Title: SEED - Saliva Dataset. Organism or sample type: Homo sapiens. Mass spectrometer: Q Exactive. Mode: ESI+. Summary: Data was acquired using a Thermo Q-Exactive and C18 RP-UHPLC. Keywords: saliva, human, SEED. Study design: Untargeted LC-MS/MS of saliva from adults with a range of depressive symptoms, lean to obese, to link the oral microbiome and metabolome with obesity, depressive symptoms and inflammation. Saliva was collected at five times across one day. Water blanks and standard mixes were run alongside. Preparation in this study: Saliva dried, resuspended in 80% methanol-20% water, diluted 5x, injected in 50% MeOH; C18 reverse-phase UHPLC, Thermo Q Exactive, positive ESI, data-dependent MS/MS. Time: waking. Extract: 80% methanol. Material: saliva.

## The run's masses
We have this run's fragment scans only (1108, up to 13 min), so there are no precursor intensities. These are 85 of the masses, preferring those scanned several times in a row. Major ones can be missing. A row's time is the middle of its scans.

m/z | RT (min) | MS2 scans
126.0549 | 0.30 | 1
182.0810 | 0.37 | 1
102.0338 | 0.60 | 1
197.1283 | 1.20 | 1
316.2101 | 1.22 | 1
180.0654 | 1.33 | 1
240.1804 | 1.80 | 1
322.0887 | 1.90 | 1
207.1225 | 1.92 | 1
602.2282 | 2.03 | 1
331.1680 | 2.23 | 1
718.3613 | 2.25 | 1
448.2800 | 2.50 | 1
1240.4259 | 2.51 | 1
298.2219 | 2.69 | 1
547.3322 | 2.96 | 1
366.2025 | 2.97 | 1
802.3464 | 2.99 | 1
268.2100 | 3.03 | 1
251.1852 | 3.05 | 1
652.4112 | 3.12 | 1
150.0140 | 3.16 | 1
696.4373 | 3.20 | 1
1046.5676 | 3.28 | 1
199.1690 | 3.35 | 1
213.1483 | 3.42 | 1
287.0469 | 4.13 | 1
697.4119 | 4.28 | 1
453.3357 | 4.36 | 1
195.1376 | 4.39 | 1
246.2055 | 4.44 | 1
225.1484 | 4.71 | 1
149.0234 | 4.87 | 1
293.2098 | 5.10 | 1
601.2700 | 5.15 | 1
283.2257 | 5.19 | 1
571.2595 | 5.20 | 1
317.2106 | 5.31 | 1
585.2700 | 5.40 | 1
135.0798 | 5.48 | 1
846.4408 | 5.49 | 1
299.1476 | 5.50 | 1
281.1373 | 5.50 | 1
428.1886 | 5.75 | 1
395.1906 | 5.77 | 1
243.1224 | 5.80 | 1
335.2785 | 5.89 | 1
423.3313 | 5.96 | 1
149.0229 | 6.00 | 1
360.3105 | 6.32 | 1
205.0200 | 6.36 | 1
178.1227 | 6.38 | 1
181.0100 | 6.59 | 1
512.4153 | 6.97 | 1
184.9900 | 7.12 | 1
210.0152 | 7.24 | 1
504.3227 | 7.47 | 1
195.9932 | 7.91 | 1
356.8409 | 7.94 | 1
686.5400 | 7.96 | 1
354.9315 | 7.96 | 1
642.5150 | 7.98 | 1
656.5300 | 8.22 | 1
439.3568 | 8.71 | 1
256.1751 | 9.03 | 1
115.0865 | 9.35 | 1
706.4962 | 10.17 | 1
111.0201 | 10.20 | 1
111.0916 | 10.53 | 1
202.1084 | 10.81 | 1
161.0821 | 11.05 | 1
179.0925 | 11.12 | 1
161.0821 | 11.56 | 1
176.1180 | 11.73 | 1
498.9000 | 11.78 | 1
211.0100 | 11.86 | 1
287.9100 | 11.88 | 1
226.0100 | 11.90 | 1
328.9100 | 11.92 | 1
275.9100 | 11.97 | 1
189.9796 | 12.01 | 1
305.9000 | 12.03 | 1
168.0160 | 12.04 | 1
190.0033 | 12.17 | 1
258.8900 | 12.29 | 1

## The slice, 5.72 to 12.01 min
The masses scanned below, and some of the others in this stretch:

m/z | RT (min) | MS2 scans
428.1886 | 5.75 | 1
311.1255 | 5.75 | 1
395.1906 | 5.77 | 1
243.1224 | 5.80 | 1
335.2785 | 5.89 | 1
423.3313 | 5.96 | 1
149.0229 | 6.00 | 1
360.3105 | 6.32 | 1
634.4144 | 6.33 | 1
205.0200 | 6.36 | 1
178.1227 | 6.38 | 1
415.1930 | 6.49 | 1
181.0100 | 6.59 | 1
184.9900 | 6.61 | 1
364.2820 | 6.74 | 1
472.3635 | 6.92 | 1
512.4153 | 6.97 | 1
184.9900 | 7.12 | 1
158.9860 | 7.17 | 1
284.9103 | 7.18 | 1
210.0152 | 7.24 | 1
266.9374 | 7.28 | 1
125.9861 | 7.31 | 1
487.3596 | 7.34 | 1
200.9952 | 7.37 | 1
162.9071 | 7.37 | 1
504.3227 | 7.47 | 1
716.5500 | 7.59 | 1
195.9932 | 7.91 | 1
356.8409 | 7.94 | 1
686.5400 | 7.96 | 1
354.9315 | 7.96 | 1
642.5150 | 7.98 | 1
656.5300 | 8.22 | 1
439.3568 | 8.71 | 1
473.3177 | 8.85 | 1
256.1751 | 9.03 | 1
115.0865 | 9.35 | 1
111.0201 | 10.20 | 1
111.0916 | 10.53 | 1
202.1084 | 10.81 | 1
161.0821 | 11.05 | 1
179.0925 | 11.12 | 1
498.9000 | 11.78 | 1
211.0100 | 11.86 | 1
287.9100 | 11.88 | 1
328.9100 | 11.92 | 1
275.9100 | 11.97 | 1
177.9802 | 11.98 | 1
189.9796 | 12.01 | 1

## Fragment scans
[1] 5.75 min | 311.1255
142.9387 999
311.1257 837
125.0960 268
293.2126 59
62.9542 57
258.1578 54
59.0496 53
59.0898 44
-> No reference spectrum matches. No confident formula. Fragments with one fitting formula: 125.0960 C8H13O+, 59.0496 C3H7O+.

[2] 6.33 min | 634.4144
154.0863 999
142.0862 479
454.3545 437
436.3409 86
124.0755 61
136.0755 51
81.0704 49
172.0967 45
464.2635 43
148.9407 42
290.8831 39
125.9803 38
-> Best ion formula, uncertain: C31H57N5NaO7+. This ion alone may not settle the call.
Annotated peaks: 81.0704 C6H9+; 124.0755 C7H10NO+; 136.0755 C8H10NO+; 142.0862 C7H12NO2+; 154.0863 C8H12NO2+; 172.0967 C8H14NO3+; 454.3545 C26H48NO5+

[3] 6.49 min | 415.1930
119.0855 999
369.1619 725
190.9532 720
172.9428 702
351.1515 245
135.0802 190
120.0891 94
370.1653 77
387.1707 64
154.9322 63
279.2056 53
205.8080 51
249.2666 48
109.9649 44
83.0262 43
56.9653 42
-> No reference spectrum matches. No confident formula. Fragments with one fitting formula: 135.0802 C9H11O+, 119.0855 C9H11+.

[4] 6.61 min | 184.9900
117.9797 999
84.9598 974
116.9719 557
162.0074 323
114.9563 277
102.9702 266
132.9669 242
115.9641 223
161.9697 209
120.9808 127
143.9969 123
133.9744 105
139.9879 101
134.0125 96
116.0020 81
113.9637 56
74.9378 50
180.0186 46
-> Reads as inorganic or metal-containing ion.

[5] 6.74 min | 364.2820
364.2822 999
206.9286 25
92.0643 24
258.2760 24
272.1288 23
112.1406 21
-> The ion is C20H39NNaO3+. This ion alone may not settle the call.

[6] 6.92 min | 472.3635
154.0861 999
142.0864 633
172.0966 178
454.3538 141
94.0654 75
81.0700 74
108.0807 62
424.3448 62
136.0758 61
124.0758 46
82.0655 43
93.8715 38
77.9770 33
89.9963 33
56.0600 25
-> Tentatively the lipid Cer 26:2;O5 (C26H49NO6, [M+H]+).
Annotated peaks: 81.0700 C6H9+; 82.0655 C5H8N+; 94.0654 C6H8N+; 108.0807 C7H10N+; 124.0758 C7H10NO+; 136.0758 C8H10NO+; 142.0864 C7H12NO2+; 154.0861 C8H12NO2+; 172.0966 C8H14NO3+; 454.3538 C26H48NO5+ (H2O lost)

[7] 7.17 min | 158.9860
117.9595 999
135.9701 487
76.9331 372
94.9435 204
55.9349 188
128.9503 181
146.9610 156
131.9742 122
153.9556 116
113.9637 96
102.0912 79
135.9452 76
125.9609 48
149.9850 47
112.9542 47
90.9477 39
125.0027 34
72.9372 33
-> Reads as inorganic or metal-containing ion.

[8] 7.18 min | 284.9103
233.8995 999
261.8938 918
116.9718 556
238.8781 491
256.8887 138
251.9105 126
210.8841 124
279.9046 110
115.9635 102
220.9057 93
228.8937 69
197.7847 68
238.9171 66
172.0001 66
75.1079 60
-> Reads as inorganic or metal-containing ion.

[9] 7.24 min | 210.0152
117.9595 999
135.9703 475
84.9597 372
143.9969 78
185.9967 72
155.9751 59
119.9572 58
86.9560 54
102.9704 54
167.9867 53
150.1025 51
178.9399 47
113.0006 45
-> Reads as inorganic or metal-containing ion.

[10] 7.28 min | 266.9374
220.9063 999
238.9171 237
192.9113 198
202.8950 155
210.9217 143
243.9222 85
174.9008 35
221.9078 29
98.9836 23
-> Reads as inorganic or metal-containing ion.

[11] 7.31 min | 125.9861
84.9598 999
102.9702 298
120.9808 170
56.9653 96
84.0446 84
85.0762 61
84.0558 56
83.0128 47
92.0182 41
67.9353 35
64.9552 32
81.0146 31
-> Probably not a sample metabolite as such: calcium adduct ion, CaC3H4NO2+.

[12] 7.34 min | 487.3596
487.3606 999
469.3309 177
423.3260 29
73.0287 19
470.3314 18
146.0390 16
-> The ion is C25H52NaO7+. This ion alone may not settle the call.

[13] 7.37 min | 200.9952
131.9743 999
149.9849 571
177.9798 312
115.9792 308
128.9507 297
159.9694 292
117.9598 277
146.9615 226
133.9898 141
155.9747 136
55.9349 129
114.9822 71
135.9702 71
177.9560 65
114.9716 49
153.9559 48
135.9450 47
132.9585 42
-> Reads as inorganic or metal-containing ion.

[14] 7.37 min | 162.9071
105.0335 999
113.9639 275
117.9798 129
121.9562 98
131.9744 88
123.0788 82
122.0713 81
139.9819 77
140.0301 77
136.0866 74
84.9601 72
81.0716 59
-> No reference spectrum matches. No confident formula.

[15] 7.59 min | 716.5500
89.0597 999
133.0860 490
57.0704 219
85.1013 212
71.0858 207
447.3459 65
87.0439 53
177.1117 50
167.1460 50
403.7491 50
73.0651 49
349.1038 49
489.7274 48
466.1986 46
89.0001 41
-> Tentatively CCCCCCCCCCCCCCOCCOCCOCCOCCOCCOCCOCCOCCOCCOCCOCCO or a related isomer (C36H74O12, [M+NH4]+).
Annotated peaks: 57.0704 C4H9+; 71.0858 C5H11+; 73.0651 C4H9O+; 85.1013 C6H13+; 87.0439 C4H7O2+; 89.0597 C4H9O2+; 133.0860 C6H13O3+; 177.1117 C8H17O4+

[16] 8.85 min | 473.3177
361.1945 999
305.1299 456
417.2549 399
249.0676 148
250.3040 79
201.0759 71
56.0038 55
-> C29H46O3P+; most likely C29H45O3P as [M+H]+. No structure assigned. Class: Benzene and substituted derivatives.
Annotated peaks: 249.0676 C13H14O3P+; 305.1299 C17H22O3P+; 417.2549 C25H38O3P+ (C4H8 lost)
Possible structures for C29H45O3P [M+H]+ (probability): 25% CC(C)(C)c1ccc(OP(C)(=O)Oc2ccc(C(C)(C)C)cc2C(C)(C)C)c(C(C)(C)C)c1; 14% bis(2,4-ditert-butylphenyl) methyl phosphite, COP(Oc1ccc(C(C)(C)C)cc1C(C)(C)C)Oc1ccc(C(C)(C)C)cc1C(C)(C)C; 11% Cc1cc(C(C)(C)C)c(OP(O)Oc2ccc(C(C)(C)C)cc2C(C)(C)C)c(C(C)(C)C)c1; 50% not listed

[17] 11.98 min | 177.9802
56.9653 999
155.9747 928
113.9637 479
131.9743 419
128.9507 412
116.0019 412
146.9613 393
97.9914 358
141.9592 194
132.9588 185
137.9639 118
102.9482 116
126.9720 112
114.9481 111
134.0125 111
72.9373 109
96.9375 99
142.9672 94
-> Reads as inorganic or metal-containing ion.

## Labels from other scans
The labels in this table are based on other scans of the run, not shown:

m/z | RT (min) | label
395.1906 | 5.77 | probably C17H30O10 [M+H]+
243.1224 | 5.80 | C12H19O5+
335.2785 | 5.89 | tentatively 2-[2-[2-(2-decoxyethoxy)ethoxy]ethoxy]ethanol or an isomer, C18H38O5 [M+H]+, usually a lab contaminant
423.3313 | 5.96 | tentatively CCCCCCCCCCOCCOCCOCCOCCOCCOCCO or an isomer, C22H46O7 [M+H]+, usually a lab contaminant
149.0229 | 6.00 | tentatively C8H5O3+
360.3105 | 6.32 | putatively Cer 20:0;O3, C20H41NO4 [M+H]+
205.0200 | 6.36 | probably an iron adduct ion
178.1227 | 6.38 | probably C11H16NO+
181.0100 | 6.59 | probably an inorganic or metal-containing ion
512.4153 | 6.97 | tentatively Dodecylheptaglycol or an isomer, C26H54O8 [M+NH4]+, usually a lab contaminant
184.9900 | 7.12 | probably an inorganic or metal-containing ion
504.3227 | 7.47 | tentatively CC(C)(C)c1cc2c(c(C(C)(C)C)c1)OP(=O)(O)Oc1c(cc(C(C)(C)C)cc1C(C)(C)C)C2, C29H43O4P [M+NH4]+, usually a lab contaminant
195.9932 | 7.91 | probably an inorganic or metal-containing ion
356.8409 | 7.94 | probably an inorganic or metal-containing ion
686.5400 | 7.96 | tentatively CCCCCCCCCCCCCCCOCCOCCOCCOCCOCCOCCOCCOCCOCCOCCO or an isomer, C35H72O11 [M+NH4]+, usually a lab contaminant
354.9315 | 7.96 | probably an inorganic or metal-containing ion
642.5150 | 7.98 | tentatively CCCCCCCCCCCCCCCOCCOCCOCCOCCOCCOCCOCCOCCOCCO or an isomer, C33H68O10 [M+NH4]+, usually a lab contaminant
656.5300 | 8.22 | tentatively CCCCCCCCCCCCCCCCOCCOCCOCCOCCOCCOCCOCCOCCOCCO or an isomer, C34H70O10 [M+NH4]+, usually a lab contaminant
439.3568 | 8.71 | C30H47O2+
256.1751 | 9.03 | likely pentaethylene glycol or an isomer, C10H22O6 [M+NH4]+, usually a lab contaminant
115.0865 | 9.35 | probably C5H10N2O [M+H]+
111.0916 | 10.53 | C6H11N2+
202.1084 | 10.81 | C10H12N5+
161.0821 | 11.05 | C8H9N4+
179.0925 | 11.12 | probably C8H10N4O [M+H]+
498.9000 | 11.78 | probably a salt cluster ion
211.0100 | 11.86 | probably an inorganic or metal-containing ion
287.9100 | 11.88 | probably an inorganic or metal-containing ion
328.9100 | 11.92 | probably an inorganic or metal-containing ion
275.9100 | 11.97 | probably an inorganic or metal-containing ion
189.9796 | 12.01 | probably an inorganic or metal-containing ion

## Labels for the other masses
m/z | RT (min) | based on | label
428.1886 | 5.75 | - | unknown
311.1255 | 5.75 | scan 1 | unknown
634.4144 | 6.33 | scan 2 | tentatively C31H57N5NaO7+
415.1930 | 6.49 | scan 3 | unknown
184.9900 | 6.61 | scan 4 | probably an inorganic or metal-containing ion
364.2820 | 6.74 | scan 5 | probably C20H39NNaO3+
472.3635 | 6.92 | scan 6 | tentatively Cer 26:2;O5, C26H49NO6 [M+H]+
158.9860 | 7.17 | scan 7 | probably an inorganic or metal-containing ion
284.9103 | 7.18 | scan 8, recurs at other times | probably an inorganic or metal-containing ion (perhaps background, or a peak's tail)
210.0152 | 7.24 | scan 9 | probably an inorganic or metal-containing ion
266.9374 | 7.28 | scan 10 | probably an inorganic or metal-containing ion
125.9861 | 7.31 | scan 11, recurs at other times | probably a calcium adduct ion (perhaps background, or a peak's tail)
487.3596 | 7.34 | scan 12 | probably C25H52NaO7+
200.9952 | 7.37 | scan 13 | probably an inorganic or metal-containing ion
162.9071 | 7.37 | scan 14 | unknown
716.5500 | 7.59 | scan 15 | tentatively CCCCCCCCCCCCCCOCCOCCOCCOCCOCCOCCOCCOCCOCCOCCOCCO or an isomer, C36H74O12 [M+NH4]+, usually a lab contaminant
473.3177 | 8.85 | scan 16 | probably C29H45O3P [M+H]+
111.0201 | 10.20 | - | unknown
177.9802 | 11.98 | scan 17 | probably an inorganic or metal-containing ion